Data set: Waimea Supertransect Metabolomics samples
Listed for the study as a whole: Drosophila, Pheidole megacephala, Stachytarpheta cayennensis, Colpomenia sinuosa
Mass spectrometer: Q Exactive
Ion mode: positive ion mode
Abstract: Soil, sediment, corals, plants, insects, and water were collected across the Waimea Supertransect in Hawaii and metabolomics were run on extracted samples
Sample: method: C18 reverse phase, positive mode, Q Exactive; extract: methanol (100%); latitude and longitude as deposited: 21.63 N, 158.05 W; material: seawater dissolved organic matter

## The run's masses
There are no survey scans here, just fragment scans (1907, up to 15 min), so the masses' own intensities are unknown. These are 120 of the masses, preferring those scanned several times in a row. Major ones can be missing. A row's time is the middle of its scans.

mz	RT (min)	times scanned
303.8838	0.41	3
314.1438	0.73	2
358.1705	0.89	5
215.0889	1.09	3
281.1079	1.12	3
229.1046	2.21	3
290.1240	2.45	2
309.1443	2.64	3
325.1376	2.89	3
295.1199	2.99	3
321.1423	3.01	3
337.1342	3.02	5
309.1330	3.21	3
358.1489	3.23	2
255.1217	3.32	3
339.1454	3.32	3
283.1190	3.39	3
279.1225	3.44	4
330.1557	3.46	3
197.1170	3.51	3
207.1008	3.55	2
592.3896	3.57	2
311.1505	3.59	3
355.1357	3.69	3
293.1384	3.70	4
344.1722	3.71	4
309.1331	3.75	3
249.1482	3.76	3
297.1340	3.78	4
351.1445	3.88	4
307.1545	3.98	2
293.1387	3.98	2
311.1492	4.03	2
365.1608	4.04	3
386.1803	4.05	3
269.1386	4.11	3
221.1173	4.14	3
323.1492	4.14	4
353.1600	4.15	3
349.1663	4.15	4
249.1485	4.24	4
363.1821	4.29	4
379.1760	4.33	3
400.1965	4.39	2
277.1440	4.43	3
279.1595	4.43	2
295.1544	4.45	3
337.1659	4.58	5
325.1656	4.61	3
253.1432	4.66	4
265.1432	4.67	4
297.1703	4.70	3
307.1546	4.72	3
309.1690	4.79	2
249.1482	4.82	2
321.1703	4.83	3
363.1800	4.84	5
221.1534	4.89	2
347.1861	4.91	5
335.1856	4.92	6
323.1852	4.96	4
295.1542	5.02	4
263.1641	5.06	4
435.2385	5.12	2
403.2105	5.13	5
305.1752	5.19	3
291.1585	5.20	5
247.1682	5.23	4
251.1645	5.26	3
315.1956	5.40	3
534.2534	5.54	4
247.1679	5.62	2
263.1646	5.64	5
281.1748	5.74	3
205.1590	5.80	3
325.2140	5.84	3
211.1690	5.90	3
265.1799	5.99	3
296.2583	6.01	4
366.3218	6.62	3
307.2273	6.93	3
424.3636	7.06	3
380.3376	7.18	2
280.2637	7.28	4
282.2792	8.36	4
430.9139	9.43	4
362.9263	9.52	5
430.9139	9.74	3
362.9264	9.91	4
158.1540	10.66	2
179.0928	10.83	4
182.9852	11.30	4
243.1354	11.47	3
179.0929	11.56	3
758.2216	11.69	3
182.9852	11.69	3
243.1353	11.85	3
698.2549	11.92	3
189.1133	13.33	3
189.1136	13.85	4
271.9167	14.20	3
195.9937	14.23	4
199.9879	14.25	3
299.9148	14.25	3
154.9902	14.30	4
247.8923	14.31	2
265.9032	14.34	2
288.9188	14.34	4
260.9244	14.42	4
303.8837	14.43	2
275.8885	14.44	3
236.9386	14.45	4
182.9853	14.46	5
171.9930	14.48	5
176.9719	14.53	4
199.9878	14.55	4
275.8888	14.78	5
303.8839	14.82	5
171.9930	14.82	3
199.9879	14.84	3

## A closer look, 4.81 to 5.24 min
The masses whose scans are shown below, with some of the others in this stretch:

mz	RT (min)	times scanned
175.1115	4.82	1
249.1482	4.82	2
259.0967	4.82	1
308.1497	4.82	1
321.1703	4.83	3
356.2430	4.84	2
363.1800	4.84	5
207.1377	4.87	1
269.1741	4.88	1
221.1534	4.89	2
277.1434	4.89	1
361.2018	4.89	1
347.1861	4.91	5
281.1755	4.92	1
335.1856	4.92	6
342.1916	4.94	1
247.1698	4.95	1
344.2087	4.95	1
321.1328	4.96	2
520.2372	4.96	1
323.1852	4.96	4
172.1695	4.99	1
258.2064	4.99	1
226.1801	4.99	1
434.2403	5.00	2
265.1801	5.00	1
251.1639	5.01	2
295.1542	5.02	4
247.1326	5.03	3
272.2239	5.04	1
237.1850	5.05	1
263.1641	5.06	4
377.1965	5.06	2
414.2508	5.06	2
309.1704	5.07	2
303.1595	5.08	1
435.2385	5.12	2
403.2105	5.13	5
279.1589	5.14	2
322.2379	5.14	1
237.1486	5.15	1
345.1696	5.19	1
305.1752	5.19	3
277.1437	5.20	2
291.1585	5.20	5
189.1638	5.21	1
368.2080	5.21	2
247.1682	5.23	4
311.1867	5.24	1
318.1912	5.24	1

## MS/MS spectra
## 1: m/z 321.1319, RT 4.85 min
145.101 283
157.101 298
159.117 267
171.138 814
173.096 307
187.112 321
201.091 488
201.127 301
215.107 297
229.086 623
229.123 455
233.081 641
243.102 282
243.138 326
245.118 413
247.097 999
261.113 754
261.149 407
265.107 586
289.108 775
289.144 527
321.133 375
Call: Ion formula probably C15H22NaO6+. This ion alone may not settle the call. Estimated probability 0.77.
Annotated peaks: 145.101: C11H13+ (loss of C4H9NaO6); 157.101: C12H13+; 159.117: C12H15+ (loss of C3H7NaO6); 171.138: C10H19O2+ (loss of C5H3NaO4); 173.096: C12H13O+; 187.112: C13H15O+; 201.091: C13H13O2+; 201.127: C14H17O+; 215.107: C14H15O2+; 229.086: C14H13O3+; 229.123: C15H17O2+; 233.081: C13H13O4+; 245.118: C15H17O3+; 261.113: C15H17O4+; 265.107: C12H18NaO5+ (loss of C3H4O); 321.133: precursor

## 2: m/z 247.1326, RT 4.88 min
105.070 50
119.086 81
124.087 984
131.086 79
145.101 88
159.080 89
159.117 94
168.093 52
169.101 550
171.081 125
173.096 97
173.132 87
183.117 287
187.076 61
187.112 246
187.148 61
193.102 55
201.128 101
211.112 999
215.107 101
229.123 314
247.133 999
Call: Composition C15H19O3+; not identified further. Estimated probability 1.00.
Annotated peaks: 105.070: C8H9+ (loss of C7H10O3); 119.086: C9H11+ (loss of C6H8O3); 131.086: C10H11+ (loss of C5H8O3); 145.101: C11H13+ (loss of C4H6O3); 159.080: C11H11O+ (loss of C4H8O2); 159.117: C12H15+ (loss of C3H4O3); 169.101: C13H13+ (loss of C2H6O3); 171.081: C12H11O+ (loss of C3H8O2); 173.096: C12H13O+ (loss of C3H6O2); 173.132: C13H17+ (loss of C2H2O3); 183.117: C14H15+ (loss of CH2O2 + H2O); 187.076: C12H11O2+ (loss of C3H8O); 187.112: C13H15O+ (loss of C2H4O2); 193.102: C15H13+ (loss of 3 H2O); 201.128: C14H17O+ (loss of CH2O2); 211.112: C15H15O+ (loss of 2 H2O); 215.107: C14H15O2+ (loss of CH4O); 229.123: C15H17O2+ (loss of H2O); 247.133: precursor

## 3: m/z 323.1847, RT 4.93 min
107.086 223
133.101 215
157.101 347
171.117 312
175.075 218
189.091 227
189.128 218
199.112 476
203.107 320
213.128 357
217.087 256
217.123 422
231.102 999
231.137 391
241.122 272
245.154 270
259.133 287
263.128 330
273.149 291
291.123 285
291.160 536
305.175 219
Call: Ion formula probably C18H27O5+. Estimated probability 0.82.
Annotated peaks: 107.086: C8H11+; 133.101: C10H13+ (loss of C8H14O5); 157.101: C12H13+ (loss of C6H14O5); 171.117: C13H15+ (loss of C5H12O5); 175.075: C11H11O2+ (loss of C7H16O3); 189.091: C12H13O2+ (loss of C6H14O3); 189.128: C13H17O+ (loss of C5H10O4); 203.107: C13H15O2+ (loss of C5H12O3); 213.128: C15H17O+; 217.123: C14H17O2+ (loss of C4H10O3); 241.122: C16H17O2+; 245.154: C16H21O2+ (loss of C2H6O3); 273.149: C17H21O3+; 291.160: C17H23O4+ (loss of CH4O); 305.175: C18H25O4+ (loss of H2O)

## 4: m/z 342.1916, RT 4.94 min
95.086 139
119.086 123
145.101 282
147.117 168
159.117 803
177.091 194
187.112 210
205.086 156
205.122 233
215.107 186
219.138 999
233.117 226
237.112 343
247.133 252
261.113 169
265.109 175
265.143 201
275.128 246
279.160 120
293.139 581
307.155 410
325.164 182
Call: C17H28NO6+; most likely C17H24O6 as [M+NH4]+. No structure assigned. Estimated probability 0.93.
Annotated peaks: 95.086: C7H11+; 119.086: C9H11+; 145.101: C11H13+ (loss of C6H15NO6); 147.117: C11H15+ (loss of C6H13NO6); 159.117: C12H15+ (loss of C5H13NO6); 177.091: C11H13O2+ (loss of C6H15NO4); 187.112: C13H15O+; 215.107: C14H15O2+; 219.138: C14H19O2+ (loss of C3H9NO4); 247.133: C15H19O3+; 261.113: C15H17O4+; 265.109: C14H17O5+; 275.128: C16H19O4+; 279.160: C16H23O4+ (loss of CH5NO2); 293.139: C16H21O5+; 307.155: C17H23O5+ (loss of H2O + NH3)

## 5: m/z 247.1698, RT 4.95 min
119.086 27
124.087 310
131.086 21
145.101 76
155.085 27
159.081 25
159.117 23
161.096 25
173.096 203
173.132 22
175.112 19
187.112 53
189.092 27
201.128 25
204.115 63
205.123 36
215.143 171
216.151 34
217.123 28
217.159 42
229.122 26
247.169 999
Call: Composition C16H23O2+; not identified further. Estimated probability 0.99.
Annotated peaks: 119.086: C9H11+ (loss of C7H12O2); 131.086: C10H11+ (loss of C6H12O2); 145.101: C11H13+ (loss of C5H10O2); 159.081: C11H11O+ (loss of C5H12O); 159.117: C12H15+ (loss of C4H8O2); 161.096: C11H13O+ (loss of C5H10O); 173.096: C12H13O+ (loss of C4H10O); 175.112: C12H15O+ (loss of C4H8O); 187.112: C13H15O+ (loss of C3H8O); 189.092: C12H13O2+ (loss of C4H10); 201.128: C14H17O+ (loss of C2H6O); 204.115: C13H16O2+•; 205.123: C13H17O2+ (loss of C3H6); 215.143: C15H19O+ (loss of CH4O); 216.151: C15H20O+•; 217.123: C14H17O2+ (loss of C2H6); 217.159: C15H21O+ (loss of CH2O); 247.169: precursor

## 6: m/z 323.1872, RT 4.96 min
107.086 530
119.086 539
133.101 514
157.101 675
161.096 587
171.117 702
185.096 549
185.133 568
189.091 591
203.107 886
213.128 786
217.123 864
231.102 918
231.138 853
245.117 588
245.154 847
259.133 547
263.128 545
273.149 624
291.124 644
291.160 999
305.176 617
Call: Ion formula probably C18H27O5+. Estimated probability 0.82.
Annotated peaks: 107.086: C8H11+; 119.086: C9H11+; 133.101: C10H13+ (loss of C8H14O5); 157.101: C12H13+ (loss of C6H14O5); 161.096: C11H13O+ (loss of C7H14O4); 171.117: C13H15+ (loss of C5H12O5); 185.133: C14H17+ (loss of C4H10O5); 189.091: C12H13O2+ (loss of C6H14O3); 203.107: C13H15O2+ (loss of C5H12O3); 213.128: C15H17O+; 217.123: C14H17O2+ (loss of C4H10O3); 231.138: C15H19O2+ (loss of C3H8O3); 245.117: C15H17O3+; 245.154: C16H21O2+ (loss of C2H6O3); 259.133: C16H19O3+; 263.128: C15H19O4+ (loss of C3H8O); 273.149: C17H21O3+; 291.160: C17H23O4+ (loss of CH4O); 305.176: C18H25O4+ (loss of H2O)

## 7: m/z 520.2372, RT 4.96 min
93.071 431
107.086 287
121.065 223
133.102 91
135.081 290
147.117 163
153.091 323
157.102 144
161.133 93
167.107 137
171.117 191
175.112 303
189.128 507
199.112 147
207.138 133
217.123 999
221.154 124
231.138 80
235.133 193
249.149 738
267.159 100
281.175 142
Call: Tentative formulas, best first: C23H38NO12+, score 0.22; C27H38NO7S+, score 0.18. Fragments with one fitting formula: 171.117 C13H15+, 161.133 C12H17+, 157.102 C12H13+, 147.117 C11H15+, 133.102 C10H13+, 121.065 C8H9O+, 107.086 C8H11+, 93.071 C7H9+.

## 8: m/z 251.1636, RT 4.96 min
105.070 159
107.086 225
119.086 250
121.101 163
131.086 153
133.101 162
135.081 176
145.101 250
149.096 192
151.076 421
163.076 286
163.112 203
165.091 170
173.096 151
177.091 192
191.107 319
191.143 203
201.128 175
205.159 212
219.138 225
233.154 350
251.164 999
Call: C15H23O3+; most likely C15H22O3 as [M+H]+. No structure assigned. Estimated probability 0.77.
Annotated peaks: 105.070: C8H9+ (loss of C7H14O3); 107.086: C8H11+ (loss of C7H12O3); 119.086: C9H11+ (loss of C6H12O3); 121.101: C9H13+ (loss of C6H10O3); 131.086: C10H11+ (loss of C5H12O3); 133.101: C10H13+ (loss of C5H10O3); 135.081: C9H11O+ (loss of C6H12O2); 145.101: C11H13+ (loss of C4H10O3); 149.096: C10H13O+ (loss of C5H10O2); 151.076: C9H11O2+ (loss of C6H12O); 163.076: C10H11O2+ (loss of C5H12O); 163.112: C11H15O+ (loss of C4H8O2); 165.091: C10H13O2+ (loss of C5H10O); 173.096: C12H13O+; 177.091: C11H13O2+ (loss of C4H10O); 191.107: C12H15O2+ (loss of C3H8O); 191.143: C13H19O+ (loss of C2H4O2); 201.128: C14H17O+; 205.159: C14H21O+ (loss of CH2O2); 219.138: C14H19O2+ (loss of CH4O); 233.154: C15H21O2+ (loss of H2O); 251.164: precursor

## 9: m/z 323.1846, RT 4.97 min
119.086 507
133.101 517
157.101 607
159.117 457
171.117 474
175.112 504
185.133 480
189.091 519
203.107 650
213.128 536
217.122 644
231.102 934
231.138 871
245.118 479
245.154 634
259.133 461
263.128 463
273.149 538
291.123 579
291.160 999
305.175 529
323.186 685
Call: Composition C18H27O5+; not identified further. Estimated probability 0.98.
Annotated peaks: 119.086: C9H11+; 133.101: C10H13+ (loss of C8H14O5); 157.101: C12H13+ (loss of C6H14O5); 159.117: C12H15+ (loss of C6H12O5); 171.117: C13H15+ (loss of C5H12O5); 175.112: C12H15O+ (loss of C6H12O4); 185.133: C14H17+ (loss of C4H10O5); 189.091: C12H13O2+ (loss of C6H14O3); 203.107: C13H15O2+ (loss of C5H12O3); 213.128: C15H17O+; 231.138: C15H19O2+ (loss of C3H8O3); 245.118: C15H17O3+; 245.154: C16H21O2+ (loss of C2H6O3); 273.149: C17H21O3+; 291.160: C17H23O4+ (loss of CH4O); 305.175: C18H25O4+ (loss of H2O); 323.186: precursor

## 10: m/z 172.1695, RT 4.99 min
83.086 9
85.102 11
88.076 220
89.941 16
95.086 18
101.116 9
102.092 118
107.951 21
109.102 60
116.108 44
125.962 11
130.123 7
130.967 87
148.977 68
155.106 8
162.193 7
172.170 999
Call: C10H22NO+; most likely C10H21NO as [M+H]+. No structure assigned. Estimated probability 0.99.
Ranked candidates for C10H21NO [M+H]+: Decanamide, CCCCCCCCCC(N)=O: 0.12; N,N-Dimethyloctanamide, CCCCCCCC(=O)N(C)C: 0.07; none of these: 0.81
Annotated peaks: 85.102: C6H13+ (loss of C4H9NO); 88.076: C4H10NO+ (loss of C6H12); 95.086: C7H11+; 102.092: C5H12NO+ (loss of C5H10); 109.102: C8H13+; 116.108: C6H14NO+ (loss of C4H8); 172.170: precursor

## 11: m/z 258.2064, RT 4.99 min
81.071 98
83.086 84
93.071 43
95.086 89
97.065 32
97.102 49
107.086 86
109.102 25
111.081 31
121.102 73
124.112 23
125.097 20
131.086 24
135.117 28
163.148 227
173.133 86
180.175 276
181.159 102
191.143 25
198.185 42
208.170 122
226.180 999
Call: C14H28NO3+; most likely C14H27NO3 as [M+H]+. No structure assigned. Estimated probability 0.99. Class: Fatty Acyls.
Ranked candidates for C14H27NO3 [M+H]+: COC(=O)CCCCCCCCCCCC(N)=O (in silico): 0.09; 14-amino-14-oxotetradecanoic acid, NC(=O)CCCCCCCCCCCCC(=O)O (in silico): 0.03; none of these: 0.88
Annotated peaks: 81.071: C6H9+ (loss of C8H19NO3); 83.086: C6H11+ (loss of C8H17NO3); 93.071: C7H9+; 95.086: C7H11+ (loss of C7H17NO3); 97.102: C7H13+ (loss of C7H15NO3); 107.086: C8H11+; 121.102: C9H13+; 163.148: C12H19+; 173.133: C13H17+; 180.175: C12H22N+ (loss of C2H6O3); 181.159: C12H21O+ (loss of C2H7NO2); 198.185: C12H24NO+ (loss of C2H4O2); 208.170: C13H22NO+; 226.180: C13H24NO2+ (loss of CH4O)

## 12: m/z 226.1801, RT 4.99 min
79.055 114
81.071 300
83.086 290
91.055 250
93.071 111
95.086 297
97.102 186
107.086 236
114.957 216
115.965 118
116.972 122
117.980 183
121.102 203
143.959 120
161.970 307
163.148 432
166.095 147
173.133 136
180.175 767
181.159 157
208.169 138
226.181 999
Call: Composition C13H24NO2+; not identified further. Estimated probability 1.00.
Ranked candidates: 13-amino-13-oxotridecanoic acid, NC(=O)CCCCCCCCCCCC(=O)O as [M+H-H2O]+ (in silico): 0.09; azacyclotetradecane-2,14-dione, O=C1CCCCCCCCCCCC(=O)N1 as [M+H]+: 0.05; none of these: 0.86
Annotated peaks: 79.055: C6H7+ (loss of C7H17NO2); 81.071: C6H9+ (loss of C7H15NO2); 83.086: C6H11+ (loss of C7H13NO2); 91.055: C7H7+; 93.071: C7H9+ (loss of C6H15NO2); 95.086: C7H11+ (loss of C6H13NO2); 97.102: C7H13+ (loss of C6H11NO2); 107.086: C8H11+ (loss of C5H13NO2); 121.102: C9H13+ (loss of C4H11NO2); 163.148: C12H19+ (loss of CH5NO2); 173.133: C13H17+ (loss of 2 H2O + NH3); 180.175: C12H22N+ (loss of CH2O2); 181.159: C12H21O+ (loss of CH3NO); 226.181: precursor

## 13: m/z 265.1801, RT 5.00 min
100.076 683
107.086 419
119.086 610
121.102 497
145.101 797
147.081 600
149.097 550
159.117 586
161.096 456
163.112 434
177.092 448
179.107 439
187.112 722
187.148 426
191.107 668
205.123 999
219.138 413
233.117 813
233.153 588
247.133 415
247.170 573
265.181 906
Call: Composition C16H25O3+; not identified further. Estimated probability 0.99.
Annotated peaks: 107.086: C8H11+ (loss of C8H14O3); 119.086: C9H11+ (loss of C7H14O3); 121.102: C9H13+ (loss of C7H12O3); 145.101: C11H13+ (loss of C5H12O3); 147.081: C10H11O+ (loss of C6H14O2); 149.097: C10H13O+ (loss of C6H12O2); 159.117: C12H15+ (loss of C4H10O3); 161.096: C11H13O+ (loss of C5H12O2); 163.112: C11H15O+ (loss of C5H10O2); 177.092: C11H13O2+ (loss of C5H12O); 179.107: C11H15O2+ (loss of C5H10O); 187.112: C13H15O+; 187.148: C14H19+ (loss of C2H6O3); 191.107: C12H15O2+ (loss of C4H10O); 205.123: C13H17O2+ (loss of C3H8O); 219.138: C14H19O2+ (loss of C2H6O); 247.170: C16H23O2+ (loss of H2O); 265.181: precursor

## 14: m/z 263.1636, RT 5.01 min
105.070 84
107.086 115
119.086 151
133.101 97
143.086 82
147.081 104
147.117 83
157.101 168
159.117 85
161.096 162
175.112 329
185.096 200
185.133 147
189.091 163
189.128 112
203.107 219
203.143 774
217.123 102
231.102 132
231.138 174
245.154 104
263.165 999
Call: Level 3: related to the [M+H]+ ion of Damsin, C=C1C(=O)OC2C1CCC(C)C1CCC(=O)C12C, with +CH2 (+14.0157 Da). (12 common, 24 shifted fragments) Formula C16H22O3, [M+H]+. The link is tentative.
Annotated peaks: 105.070: C8H9+ (loss of C8H14O3); 107.086: C8H11+ (loss of C8H12O3); 119.086: C9H11+ (loss of C7H12O3); 133.101: C10H13+ (loss of C6H10O3); 143.086: C11H11+ (loss of C5H12O3); 147.081: C10H11O+ (loss of C6H12O2); 147.117: C11H15+ (loss of C5H8O3); 157.101: C12H13+ (loss of C4H10O3); 159.117: C12H15+ (loss of C4H8O3); 161.096: C11H13O+ (loss of C5H10O2); 175.112: C12H15O+ (loss of C4H8O2); 185.096: C13H13O+; 185.133: C14H17+ (loss of C2H6O3); 189.091: C12H13O2+ (loss of C4H10O); 189.128: C13H17O+ (loss of C3H6O2); 203.107: C13H15O2+ (loss of C3H8O); 203.143: C14H19O+ (loss of C2H4O2); 245.154: C16H21O2+ (loss of H2O); 263.165: precursor

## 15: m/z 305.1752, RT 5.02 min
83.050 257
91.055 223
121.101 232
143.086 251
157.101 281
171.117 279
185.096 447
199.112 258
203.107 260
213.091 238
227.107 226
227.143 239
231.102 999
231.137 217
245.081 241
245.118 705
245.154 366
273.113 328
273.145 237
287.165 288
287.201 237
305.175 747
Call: Composition C18H25O4+; not identified further. Estimated probability 1.00.
Annotated peaks: 83.050: C5H7O+; 91.055: C7H7+; 121.101: C9H13+ (loss of C9H12O4); 143.086: C11H11+ (loss of C7H14O4); 157.101: C12H13+ (loss of C6H12O4); 171.117: C13H15+ (loss of C5H10O4); 185.096: C13H13O+ (loss of C5H12O3); 199.112: C14H15O+ (loss of C4H10O3); 203.107: C13H15O2+ (loss of C5H10O2); 227.107: C15H15O2+; 231.102: C14H15O3+ (loss of C4H10O); 245.118: C15H17O3+ (loss of C3H8O); 245.154: C16H21O2+ (loss of C2H4O2); 287.165: C18H23O3+ (loss of H2O); 305.175: precursor

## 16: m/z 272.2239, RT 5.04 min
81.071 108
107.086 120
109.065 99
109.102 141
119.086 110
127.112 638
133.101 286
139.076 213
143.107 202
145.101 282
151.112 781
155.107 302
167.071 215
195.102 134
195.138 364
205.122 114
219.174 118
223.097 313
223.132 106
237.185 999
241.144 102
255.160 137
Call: Fragments with one fitting formula: 127.112 C8H15O+, 109.102 C8H13+, 81.071 C6H9+.

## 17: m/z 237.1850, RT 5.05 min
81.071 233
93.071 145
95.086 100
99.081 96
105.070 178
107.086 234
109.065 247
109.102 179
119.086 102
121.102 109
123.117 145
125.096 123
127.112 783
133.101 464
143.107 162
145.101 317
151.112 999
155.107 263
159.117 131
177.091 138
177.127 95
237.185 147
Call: Composition C15H25O2+; not identified further. Estimated probability 1.00.
Annotated peaks: 81.071: C6H9+ (loss of C9H16O2); 93.071: C7H9+ (loss of C8H16O2); 95.086: C7H11+ (loss of C8H14O2); 99.081: C6H11O+ (loss of C9H14O); 105.070: C8H9+ (loss of C7H16O2); 107.086: C8H11+ (loss of C7H14O2); 109.065: C7H9O+ (loss of C8H16O); 109.102: C8H13+ (loss of C7H12O2); 119.086: C9H11+ (loss of C6H14O2); 121.102: C9H13+ (loss of C6H12O2); 123.117: C9H15+ (loss of C6H10O2); 125.096: C8H13O+ (loss of C7H12O); 127.112: C8H15O+ (loss of C7H10O); 133.101: C10H13+ (loss of C5H12O2); 143.107: C8H15O2+ (loss of C7H10); 151.112: C10H15O+ (loss of C5H10O); 155.107: C9H15O2+ (loss of C6H10); 159.117: C12H15+; 177.127: C12H17O+ (loss of C3H8O); 237.185: precursor

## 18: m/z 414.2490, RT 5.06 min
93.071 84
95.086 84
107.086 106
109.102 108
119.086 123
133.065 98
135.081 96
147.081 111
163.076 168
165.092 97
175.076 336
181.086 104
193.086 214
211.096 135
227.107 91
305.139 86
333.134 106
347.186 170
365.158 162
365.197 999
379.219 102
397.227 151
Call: Tentative formulas, best first: C21H36NO7+, score 0.66. Under C21H36NO7+: assigned product ions: 365.197 C20H29O6+, 347.186 C20H27O5+, 227.107 C15H15O2+, 193.086 C11H13O3+, 181.086 C10H13O3+, 175.076 C11H11O2+, 165.092 C10H13O2+, 163.076 C10H11O2+, 147.081 C10H11O+, 135.081 C9H11O+, 133.065 C9H9O+, 119.086 C9H11+, 109.102 C8H13+, 107.086 C8H11+, 95.086 C7H11+, 93.071 C7H9+.

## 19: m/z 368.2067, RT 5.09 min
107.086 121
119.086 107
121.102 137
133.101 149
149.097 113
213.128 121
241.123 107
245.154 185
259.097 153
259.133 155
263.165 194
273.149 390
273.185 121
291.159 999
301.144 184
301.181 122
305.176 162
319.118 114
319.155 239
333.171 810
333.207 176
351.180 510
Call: C19H30NO6+; most likely C19H26O6 as [M+NH4]+. No structure assigned. Estimated probability 0.99.
Annotated peaks: 107.086: C8H11+; 119.086: C9H11+; 121.102: C9H13+; 133.101: C10H13+; 149.097: C10H13O+; 241.123: C16H17O2+; 245.154: C16H21O2+ (loss of C3H9NO4); 259.133: C16H19O3+; 263.165: C16H23O3+ (loss of C3H7NO3); 273.149: C17H21O3+; 291.159: C17H23O4+ (loss of C2H7NO2); 301.144: C18H21O4+; 305.176: C18H25O4+ (loss of CH5NO2); 319.155: C18H23O5+; 333.171: C19H25O5+ (loss of H2O + NH3)

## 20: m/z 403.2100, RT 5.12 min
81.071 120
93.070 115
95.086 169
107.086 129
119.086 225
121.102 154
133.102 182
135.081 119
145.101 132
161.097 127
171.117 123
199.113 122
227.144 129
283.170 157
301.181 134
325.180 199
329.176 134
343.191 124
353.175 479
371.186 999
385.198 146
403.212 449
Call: Composition C23H31O6+; not identified further. Estimated probability 1.00.
Annotated peaks: 81.071: C6H9+; 93.070: C7H9+; 95.086: C7H11+; 107.086: C8H11+; 119.086: C9H11+; 121.102: C9H13+; 133.102: C10H13+; 135.081: C9H11O+; 145.101: C11H13+; 161.097: C11H13O+; 171.117: C13H15+; 199.113: C14H15O+; 227.144: C16H19O+ (loss of C7H12O5); 283.170: C19H23O2+ (loss of C4H8O4); 301.181: C19H25O3+ (loss of C4H6O3); 329.176: C20H25O4+ (loss of C3H6O2); 343.191: C21H27O4+ (loss of C2H4O2); 353.175: C22H25O4+; 371.186: C22H27O5+ (loss of CH4O); 403.212: precursor

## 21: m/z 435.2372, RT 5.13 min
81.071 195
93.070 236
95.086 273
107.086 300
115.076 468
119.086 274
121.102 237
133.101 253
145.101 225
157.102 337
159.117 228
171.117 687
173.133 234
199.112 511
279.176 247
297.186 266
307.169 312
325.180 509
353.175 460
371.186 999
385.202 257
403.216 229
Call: C24H35O7+; most likely C24H34O7 as [M+H]+. No structure assigned. Estimated probability 0.83.
Annotated peaks: 81.071: C6H9+; 93.070: C7H9+; 95.086: C7H11+; 107.086: C8H11+; 115.076: C6H11O2+; 119.086: C9H11+; 121.102: C9H13+; 133.101: C10H13+; 145.101: C11H13+; 157.102: C12H13+; 159.117: C12H15+; 171.117: C13H15+; 173.133: C13H17+; 199.112: C14H15O+; 297.186: C20H25O2+ (loss of C4H10O5); 371.186: C22H27O5+; 385.202: C23H29O5+

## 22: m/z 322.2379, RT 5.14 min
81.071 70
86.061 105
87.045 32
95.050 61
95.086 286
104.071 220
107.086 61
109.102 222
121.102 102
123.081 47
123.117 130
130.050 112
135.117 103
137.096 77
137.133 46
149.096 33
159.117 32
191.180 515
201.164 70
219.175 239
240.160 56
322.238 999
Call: Composition C19H32NO3+; not identified further. Estimated probability 1.00.
Annotated peaks: 81.071: C6H9+; 86.061: C4H8NO+; 87.045: C4H7O2+; 95.050: C6H7O+; 95.086: C7H11+; 104.071: C4H10NO2+; 107.086: C8H11+; 109.102: C8H13+; 121.102: C9H13+; 123.081: C8H11O+ (loss of C11H21NO2); 123.117: C9H15+ (loss of C10H17NO3); 130.050: C5H8NO3+ (loss of C14H24); 135.117: C10H15+ (loss of C9H17NO3); 137.096: C9H13O+ (loss of C10H19NO2); 137.133: C10H17+ (loss of C9H15NO3); 149.096: C10H13O+ (loss of C9H19NO2); 159.117: C12H15+ (loss of C7H17NO3); 191.180: C14H23+ (loss of C5H9NO3); 201.164: C15H21+ (loss of C4H11NO3); 219.175: C15H23O+ (loss of C4H9NO2); 240.160: C13H22NO3+ (loss of C6H10); 322.238: precursor

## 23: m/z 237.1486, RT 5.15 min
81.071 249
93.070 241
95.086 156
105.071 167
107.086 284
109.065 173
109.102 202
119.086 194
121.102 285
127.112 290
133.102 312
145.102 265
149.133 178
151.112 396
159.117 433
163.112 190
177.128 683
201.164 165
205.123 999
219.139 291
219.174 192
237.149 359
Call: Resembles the [M+H]+ spectrum of Methyl jasmonate (CCC=CCC1C(=O)CCC1CC(=O)OC, m/z 225.1485); the precursor differs by +C. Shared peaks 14, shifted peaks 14. Formula C14H20O3, [M+H]+. Treat the relationship as a lead only.
Annotated peaks: 81.071: C6H9+ (loss of C8H12O3); 93.070: C7H9+ (loss of C7H12O3); 95.086: C7H11+ (loss of C7H10O3); 105.071: C8H9+ (loss of C6H12O3); 107.086: C8H11+ (loss of C6H10O3); 109.065: C7H9O+ (loss of C7H12O2); 109.102: C8H13+ (loss of C6H8O3); 119.086: C9H11+ (loss of C5H10O3); 121.102: C9H13+ (loss of C5H8O3); 133.102: C10H13+ (loss of C4H8O3); 145.102: C11H13+ (loss of C3H8O3); 149.133: C11H17+ (loss of C3H4O3); 151.112: C10H15O+ (loss of C4H6O2); 159.117: C12H15+ (loss of C2H6O3); 163.112: C11H15O+ (loss of C3H6O2); 177.128: C12H17O+ (loss of C2H4O2); 205.123: C13H17O2+ (loss of CH4O); 219.139: C14H19O2+ (loss of H2O); 237.149: precursor

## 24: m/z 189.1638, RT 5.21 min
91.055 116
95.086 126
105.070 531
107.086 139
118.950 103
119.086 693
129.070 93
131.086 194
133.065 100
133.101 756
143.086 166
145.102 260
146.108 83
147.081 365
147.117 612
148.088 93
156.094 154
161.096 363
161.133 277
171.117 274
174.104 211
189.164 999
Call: Composition C14H21+; not identified further. Estimated probability 1.00.
Annotated peaks: 91.055: C7H7+ (loss of C7H14); 95.086: C7H11+ (loss of C7H10); 105.070: C8H9+ (loss of C6H12); 107.086: C8H11+ (loss of C6H10); 119.086: C9H11+ (loss of C5H10); 131.086: C10H11+ (loss of C4H10); 133.101: C10H13+ (loss of C4H8); 145.102: C11H13+ (loss of C3H8); 147.117: C11H15+ (loss of C3H6); 161.133: C12H17+ (loss of C2H4); 189.164: precursor

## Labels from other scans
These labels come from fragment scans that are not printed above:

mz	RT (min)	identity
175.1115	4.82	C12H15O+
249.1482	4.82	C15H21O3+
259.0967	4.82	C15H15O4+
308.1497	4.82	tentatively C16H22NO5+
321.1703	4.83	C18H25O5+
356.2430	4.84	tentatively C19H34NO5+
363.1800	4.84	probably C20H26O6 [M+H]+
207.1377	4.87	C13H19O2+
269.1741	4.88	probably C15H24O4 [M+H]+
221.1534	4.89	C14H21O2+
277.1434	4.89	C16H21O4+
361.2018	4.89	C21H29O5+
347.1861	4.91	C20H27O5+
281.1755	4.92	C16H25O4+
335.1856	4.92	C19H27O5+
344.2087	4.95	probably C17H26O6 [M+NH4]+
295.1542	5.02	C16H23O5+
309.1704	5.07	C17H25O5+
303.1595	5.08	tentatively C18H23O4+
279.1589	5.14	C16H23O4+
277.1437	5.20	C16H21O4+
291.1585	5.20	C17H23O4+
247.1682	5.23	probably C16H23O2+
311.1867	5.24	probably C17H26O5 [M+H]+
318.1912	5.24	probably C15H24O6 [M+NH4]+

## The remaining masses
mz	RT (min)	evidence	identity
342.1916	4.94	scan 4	probably C17H24O6 [M+NH4]+
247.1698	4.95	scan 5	C16H23O2+
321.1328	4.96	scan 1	tentatively C15H22NaO6+
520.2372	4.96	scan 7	unknown
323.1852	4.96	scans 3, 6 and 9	tentatively C18H27O5+
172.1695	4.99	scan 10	probably C10H21NO [M+H]+
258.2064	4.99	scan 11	probably C14H27NO3 [M+H]+
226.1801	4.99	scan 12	C13H24NO2+
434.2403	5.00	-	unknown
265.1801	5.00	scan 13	C16H25O3+
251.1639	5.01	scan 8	probably C15H22O3 [M+H]+
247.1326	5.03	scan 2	C15H19O3+
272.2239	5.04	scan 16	unknown
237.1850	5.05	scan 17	C15H25O2+
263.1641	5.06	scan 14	probably C16H22O3 [M+H]+
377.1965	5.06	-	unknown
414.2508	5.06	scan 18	unknown
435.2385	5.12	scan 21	probably C24H34O7 [M+H]+
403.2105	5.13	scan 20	C23H31O6+
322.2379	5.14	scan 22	C19H32NO3+
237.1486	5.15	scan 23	probably C14H20O3 [M+H]+
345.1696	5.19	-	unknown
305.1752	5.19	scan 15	C18H25O4+
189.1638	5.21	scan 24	C14H21+
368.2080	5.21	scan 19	probably C19H26O6 [M+NH4]+